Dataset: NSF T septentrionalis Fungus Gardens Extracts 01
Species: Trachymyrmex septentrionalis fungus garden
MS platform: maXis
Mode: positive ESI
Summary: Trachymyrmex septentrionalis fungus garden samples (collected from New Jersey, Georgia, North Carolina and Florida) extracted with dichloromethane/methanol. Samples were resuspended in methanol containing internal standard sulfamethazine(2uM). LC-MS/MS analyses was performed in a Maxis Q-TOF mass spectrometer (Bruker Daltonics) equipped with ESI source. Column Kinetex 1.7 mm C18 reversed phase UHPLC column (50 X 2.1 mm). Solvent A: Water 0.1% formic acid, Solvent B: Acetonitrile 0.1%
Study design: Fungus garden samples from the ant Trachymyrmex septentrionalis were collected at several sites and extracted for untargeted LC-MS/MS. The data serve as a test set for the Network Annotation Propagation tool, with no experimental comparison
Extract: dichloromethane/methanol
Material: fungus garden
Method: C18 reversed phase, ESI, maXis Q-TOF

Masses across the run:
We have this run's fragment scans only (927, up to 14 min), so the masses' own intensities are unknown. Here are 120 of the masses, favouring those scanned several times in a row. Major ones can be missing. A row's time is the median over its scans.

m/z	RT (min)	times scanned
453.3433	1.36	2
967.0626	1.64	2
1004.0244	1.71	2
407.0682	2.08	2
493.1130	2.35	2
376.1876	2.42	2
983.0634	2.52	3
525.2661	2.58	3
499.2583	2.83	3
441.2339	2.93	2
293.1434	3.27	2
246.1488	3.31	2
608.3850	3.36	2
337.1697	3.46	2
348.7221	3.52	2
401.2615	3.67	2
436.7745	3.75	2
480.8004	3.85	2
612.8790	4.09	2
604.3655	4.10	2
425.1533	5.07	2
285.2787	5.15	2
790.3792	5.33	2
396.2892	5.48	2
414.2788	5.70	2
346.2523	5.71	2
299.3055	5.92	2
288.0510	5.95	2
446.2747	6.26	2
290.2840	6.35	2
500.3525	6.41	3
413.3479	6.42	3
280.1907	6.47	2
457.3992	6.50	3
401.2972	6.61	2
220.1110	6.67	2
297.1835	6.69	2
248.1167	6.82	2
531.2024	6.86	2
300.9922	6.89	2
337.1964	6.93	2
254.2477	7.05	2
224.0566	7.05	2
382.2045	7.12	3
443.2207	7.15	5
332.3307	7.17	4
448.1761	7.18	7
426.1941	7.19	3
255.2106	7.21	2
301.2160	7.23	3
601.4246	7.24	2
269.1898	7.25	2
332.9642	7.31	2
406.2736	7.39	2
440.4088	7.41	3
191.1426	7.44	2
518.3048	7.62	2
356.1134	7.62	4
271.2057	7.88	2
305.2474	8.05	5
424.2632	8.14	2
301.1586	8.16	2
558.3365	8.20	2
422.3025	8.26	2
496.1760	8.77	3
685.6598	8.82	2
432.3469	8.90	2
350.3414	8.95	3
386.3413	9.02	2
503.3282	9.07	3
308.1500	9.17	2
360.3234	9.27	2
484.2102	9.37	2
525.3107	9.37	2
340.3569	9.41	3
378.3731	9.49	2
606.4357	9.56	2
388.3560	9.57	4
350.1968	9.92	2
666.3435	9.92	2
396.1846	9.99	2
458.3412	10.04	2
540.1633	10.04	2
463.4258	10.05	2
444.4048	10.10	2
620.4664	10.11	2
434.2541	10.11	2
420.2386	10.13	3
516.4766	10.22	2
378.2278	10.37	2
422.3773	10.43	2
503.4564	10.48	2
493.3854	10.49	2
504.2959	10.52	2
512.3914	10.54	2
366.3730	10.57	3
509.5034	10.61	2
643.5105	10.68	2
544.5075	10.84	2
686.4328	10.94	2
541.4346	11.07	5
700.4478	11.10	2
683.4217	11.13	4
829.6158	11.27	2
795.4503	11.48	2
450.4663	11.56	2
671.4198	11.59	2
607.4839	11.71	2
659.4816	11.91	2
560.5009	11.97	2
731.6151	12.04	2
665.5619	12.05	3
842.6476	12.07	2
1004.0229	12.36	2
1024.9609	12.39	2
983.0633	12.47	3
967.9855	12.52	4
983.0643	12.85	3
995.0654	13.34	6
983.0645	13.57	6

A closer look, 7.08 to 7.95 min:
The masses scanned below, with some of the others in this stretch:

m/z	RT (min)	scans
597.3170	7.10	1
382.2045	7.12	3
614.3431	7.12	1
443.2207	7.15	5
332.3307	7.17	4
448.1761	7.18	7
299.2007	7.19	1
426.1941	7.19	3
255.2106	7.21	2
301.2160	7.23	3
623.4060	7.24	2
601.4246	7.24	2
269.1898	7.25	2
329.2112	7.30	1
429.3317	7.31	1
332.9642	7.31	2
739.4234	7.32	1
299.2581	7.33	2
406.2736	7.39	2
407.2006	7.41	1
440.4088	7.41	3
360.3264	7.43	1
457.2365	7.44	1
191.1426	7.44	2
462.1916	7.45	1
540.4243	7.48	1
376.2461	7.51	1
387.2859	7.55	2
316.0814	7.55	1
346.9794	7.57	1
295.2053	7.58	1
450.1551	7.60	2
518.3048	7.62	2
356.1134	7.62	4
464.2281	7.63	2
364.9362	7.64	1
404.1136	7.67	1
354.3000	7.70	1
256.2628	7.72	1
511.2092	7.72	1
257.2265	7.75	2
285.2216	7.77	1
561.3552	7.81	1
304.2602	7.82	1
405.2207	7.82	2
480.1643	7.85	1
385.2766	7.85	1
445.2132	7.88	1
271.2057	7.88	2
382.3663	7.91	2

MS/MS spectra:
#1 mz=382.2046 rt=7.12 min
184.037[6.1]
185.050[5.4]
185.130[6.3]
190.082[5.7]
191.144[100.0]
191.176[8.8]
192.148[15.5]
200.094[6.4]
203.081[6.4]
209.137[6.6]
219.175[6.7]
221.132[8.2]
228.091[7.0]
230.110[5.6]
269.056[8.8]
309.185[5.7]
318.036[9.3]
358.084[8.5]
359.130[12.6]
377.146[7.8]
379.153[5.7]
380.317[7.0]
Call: Peaks explained: 221.132 C17H17+, 219.175 C15H23O+, 191.144 C13H19O+. Tentative composition C20H32NO4S+. Estimated probability 0.57.

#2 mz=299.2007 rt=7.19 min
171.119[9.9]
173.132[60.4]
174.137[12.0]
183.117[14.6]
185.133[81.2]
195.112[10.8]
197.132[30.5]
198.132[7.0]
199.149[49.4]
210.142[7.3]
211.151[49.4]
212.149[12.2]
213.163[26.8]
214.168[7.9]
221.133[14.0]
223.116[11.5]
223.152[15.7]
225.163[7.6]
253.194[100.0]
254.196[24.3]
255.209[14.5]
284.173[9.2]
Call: Assigned product ions: 253.194 C19H25+, 185.133 C14H17+. Ion formula C20H27O2+; adduct and structure open. Estimated probability 0.99.

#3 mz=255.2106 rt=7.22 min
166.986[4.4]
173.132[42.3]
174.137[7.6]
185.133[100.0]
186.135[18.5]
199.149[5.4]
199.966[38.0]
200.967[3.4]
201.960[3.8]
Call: Tentative composition C19H27+. May be an in-source fragment. Estimated probability 0.87.

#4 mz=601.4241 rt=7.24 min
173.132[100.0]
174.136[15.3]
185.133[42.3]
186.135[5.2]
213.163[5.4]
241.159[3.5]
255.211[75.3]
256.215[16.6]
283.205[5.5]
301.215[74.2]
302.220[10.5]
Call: Ion formula C40H57O4+; adduct and structure open. Estimated probability 0.99. Class: Prenol lipids.

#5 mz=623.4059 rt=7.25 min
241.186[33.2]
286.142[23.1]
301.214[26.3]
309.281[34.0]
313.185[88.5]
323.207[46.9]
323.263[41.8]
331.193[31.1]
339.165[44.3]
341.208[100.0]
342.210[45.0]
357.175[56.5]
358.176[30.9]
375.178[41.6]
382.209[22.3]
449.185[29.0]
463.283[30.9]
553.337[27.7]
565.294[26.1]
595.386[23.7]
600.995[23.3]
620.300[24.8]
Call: Ion formula C40H56NaO4+; adduct and structure open. This scan alone may not settle the call. Much of the strong signal is not assigned to this ion.

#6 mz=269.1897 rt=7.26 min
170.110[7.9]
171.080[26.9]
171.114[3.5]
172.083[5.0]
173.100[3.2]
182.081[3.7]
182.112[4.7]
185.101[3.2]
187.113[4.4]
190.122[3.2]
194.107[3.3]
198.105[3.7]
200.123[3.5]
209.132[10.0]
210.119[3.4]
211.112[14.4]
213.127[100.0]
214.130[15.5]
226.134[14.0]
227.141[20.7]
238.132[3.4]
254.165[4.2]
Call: Precursor loses C4H8 to 213.127. Tentative composition C19H25O+. May be an in-source fragment. Estimated probability 0.53.

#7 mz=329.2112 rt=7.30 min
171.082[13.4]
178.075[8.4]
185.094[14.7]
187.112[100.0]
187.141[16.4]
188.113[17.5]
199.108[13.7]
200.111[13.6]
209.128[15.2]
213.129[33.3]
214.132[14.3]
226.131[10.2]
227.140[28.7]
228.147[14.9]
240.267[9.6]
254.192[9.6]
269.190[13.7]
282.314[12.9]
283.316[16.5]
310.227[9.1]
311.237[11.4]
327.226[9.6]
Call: Precursor loses C2H4O2 to 269.190. Fragments: 269.190 C19H25O+, 187.112 C13H15O+. Likely formula C21H28O3 ([M+H]+, ion C21H29O3+). Much of the strong signal is not assigned to this ion.

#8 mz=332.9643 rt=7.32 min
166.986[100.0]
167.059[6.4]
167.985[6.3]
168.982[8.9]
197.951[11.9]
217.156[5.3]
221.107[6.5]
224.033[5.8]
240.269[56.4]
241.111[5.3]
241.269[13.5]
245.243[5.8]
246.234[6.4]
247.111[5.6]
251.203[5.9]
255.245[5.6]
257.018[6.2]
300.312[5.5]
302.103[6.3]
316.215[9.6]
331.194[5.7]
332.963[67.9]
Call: Likely inorganic or metal-containing ion. This scan alone may not settle the call. Estimated probability 0.73.

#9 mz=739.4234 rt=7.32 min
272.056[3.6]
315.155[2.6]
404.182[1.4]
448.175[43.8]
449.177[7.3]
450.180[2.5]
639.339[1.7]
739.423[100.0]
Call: Tentative composition C37H64NaO13+. Another ion of the same compound would help confirm this.

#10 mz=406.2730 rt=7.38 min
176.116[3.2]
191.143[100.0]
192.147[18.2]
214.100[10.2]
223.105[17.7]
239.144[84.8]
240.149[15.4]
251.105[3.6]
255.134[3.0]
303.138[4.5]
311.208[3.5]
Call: Tentative composition C27H36NO2+. This scan alone may not settle the call. Estimated probability 0.71.

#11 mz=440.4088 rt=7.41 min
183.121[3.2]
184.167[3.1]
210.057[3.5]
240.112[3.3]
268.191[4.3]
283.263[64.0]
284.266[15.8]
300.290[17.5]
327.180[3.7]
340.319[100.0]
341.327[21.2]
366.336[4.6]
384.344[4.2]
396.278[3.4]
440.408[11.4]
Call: Peaks explained: 366.336 C23H44NO2+, 340.319 C21H42NO2+, 300.290 C18H38NO2+, 283.263 C18H35O2+. Likely formula C27H53NO3 ([M+H]+, ion C27H54NO3+). Estimated probability 0.93. Class: Fatty Acyls.
Structure candidates for C27H53NO3 [M+H]+, most likely first: 21% CCCCCCCCCCCCCCCC(=O)OCCN1C(C)(C)CC(O)CC1(C)C (in silico); 79% something else

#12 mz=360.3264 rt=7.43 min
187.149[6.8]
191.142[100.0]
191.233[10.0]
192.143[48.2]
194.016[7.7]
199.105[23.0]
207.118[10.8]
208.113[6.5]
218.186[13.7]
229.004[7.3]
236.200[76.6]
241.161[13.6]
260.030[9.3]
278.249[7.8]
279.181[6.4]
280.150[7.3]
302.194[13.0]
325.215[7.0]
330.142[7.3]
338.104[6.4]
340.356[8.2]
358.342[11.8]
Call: Tentative composition C24H42NO+. Estimated probability 0.82.

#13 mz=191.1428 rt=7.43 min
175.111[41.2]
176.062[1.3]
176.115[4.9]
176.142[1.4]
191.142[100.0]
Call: Ion formula C13H19O+; adduct and structure open. Estimated probability 0.99.

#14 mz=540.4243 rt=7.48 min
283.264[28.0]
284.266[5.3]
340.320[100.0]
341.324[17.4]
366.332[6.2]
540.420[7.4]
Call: Likely formula C31H57NO6 ([M+H]+, ion C31H58NO6+). Estimated probability 0.81.
Structure candidates for C31H57NO6 [M+H]+, most likely first: 23% CCCCCCCCCCCCCCCC(=O)OCCN1C(C)(C)CC(OC(=O)CCC(=O)O)CC1(C)C (in silico); 77% something else

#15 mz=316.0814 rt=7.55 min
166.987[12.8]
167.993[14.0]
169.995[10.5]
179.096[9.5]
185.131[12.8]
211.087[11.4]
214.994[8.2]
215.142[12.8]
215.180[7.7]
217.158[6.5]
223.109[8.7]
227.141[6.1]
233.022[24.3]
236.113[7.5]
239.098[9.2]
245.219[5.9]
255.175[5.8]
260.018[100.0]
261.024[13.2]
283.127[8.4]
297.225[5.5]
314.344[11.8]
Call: Ranked ion formulas (unconfirmed): C16H14NO6+, score 0.11. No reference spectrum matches.

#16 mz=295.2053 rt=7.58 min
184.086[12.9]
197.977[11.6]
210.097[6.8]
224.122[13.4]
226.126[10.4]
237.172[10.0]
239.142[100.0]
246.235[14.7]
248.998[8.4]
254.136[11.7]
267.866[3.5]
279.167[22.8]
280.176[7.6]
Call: Precursor loses C4H8 to 239.142. Likely 4-benzylidene-2,6-ditert-butylcyclohexa-2,5-dien-1-one, CC(C)(C)C1=CC(=Cc2ccccc2)C=C(C(C)(C)C)C1=O (C21H26O, [M+H]+).

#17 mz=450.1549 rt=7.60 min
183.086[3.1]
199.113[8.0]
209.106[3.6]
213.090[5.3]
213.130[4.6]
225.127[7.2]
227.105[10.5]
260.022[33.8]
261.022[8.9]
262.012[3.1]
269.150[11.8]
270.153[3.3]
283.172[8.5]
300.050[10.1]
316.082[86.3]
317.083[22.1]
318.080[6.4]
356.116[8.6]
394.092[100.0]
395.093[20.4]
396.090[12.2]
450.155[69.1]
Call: Precursor loses C4H8 to 394.092. Tentative composition C26H28NO2S2+. Estimated probability 0.71.

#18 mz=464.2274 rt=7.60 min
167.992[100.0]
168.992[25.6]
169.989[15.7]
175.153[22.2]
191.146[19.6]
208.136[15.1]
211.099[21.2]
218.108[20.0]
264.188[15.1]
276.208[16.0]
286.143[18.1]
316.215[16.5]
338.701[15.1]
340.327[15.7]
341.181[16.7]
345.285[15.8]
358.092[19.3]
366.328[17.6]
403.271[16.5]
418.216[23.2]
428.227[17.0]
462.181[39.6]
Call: Tentative composition C24H34NO8+. Much of the strong signal is not assigned to this ion.

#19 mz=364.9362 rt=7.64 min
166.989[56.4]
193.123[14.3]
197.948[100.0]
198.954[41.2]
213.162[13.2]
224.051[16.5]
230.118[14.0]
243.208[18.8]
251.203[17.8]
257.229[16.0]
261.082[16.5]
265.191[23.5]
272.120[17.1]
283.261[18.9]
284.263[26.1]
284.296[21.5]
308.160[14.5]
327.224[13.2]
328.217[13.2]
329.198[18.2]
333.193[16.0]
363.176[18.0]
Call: Likely inorganic or metal-containing ion. This scan alone may not settle the call. Estimated probability 0.78.

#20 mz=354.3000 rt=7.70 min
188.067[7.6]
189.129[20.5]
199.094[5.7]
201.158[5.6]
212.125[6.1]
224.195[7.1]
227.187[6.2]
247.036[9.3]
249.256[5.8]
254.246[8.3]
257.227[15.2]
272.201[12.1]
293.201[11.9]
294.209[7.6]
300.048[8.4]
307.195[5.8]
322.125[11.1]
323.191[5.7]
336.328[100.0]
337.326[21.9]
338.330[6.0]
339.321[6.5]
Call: Tentative composition C21H40NO3+. Much of the strong signal is not assigned to this ion.

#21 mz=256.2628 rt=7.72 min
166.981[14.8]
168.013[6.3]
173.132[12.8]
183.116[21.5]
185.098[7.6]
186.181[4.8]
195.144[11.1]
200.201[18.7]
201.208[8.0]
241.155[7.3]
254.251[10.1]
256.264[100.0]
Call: Precursor loses C4H8 to 200.201. Tentative composition C16H34NO+. This scan alone may not settle the call.

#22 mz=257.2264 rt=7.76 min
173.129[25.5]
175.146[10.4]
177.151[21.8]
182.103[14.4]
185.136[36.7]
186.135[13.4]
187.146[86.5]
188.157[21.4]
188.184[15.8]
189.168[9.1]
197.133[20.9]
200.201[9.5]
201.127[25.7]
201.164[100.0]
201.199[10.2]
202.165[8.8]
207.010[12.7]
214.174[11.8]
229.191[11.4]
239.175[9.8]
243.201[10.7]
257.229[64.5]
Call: Precursor loses C4H8 to 201.164. No formula scored well. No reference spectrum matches.

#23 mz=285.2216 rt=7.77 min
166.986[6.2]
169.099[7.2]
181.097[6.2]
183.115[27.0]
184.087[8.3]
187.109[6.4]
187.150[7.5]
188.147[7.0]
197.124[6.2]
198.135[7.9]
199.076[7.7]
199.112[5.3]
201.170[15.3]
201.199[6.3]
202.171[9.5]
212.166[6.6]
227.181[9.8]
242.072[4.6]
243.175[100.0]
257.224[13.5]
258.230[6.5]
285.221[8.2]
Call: Precursor loses C3H6 to 243.175. Assigned ions: 243.175 C17H23O+, 199.112 C14H15O+. Tentative composition C20H29O+. Estimated probability 0.54.

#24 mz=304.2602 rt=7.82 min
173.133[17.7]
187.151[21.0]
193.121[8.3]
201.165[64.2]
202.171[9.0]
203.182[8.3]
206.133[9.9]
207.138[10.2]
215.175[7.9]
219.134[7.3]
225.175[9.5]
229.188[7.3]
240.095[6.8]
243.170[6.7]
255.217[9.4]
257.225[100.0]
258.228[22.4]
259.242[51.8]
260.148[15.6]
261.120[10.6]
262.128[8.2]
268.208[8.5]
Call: Ion formula C18H35NNaO+; adduct and structure open. Another ion of the same compound would help confirm this.

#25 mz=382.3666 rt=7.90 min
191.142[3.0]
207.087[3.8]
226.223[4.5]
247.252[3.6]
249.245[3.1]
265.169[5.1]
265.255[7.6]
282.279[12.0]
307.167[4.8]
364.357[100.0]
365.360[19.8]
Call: Assigned ions: 364.357 C24H46NO+, 282.279 C18H36NO+. Ion formula C24H48NO2+; adduct and structure open. Estimated probability 0.94.

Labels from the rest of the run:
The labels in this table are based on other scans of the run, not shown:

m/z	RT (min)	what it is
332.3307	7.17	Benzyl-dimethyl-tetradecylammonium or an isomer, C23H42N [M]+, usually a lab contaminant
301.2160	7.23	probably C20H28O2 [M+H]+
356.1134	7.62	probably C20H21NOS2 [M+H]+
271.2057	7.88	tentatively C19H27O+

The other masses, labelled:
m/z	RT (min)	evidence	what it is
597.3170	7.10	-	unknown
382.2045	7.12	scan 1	tentatively C20H32NO4S+
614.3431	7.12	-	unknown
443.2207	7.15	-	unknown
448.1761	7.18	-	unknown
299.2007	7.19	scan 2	C20H27O2+
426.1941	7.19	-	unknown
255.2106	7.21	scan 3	tentatively C19H27+
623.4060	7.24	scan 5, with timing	probably [2M+Na]+ of the molecule that gives 301.2160 (C20H28O2)
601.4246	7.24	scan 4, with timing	probably [2M+H]+ of the molecule that gives 301.2160 (C20H28O2)
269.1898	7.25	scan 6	tentatively C19H25O+
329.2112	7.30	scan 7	probably C21H28O3 [M+H]+ (the spectrum may be mixed)
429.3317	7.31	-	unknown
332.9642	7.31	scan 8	probably an inorganic or metal-containing ion
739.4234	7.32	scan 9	tentatively C37H64NaO13+
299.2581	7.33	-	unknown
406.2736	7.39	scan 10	tentatively C27H36NO2+
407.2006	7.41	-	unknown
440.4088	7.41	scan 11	probably C27H53NO3 [M+H]+
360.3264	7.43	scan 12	tentatively C24H42NO+
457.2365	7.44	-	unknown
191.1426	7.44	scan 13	C13H19O+
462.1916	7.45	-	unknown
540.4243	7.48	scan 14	probably C31H57NO6 [M+H]+
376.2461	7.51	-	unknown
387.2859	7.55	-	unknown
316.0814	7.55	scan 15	unknown
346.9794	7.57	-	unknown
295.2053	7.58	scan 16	likely 4-benzylidene-2,6-ditert-butylcyclohexa-2,5-dien-1-one, C21H26O [M+H]+
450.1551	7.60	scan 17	tentatively C26H28NO2S2+
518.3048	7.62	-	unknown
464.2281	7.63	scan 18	tentatively C24H34NO8+ (the spectrum may be mixed)
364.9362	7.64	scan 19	probably an inorganic or metal-containing ion
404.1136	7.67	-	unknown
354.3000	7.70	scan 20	tentatively C21H40NO3+ (the spectrum may be mixed)
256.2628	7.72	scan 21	tentatively C16H34NO+
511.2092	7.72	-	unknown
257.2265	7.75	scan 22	unknown
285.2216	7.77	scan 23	tentatively C20H29O+
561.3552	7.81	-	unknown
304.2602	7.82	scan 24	probably C18H35NNaO+
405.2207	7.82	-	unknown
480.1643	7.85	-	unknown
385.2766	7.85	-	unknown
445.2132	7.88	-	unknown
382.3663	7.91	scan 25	C24H48NO2+

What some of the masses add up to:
- At 7.23 min, 3 masses probably come from one molecule, C20H28O2: 301.2160 [M+H]+, 601.4246 [2M+H]+ and 623.4060 [2M+Na]+.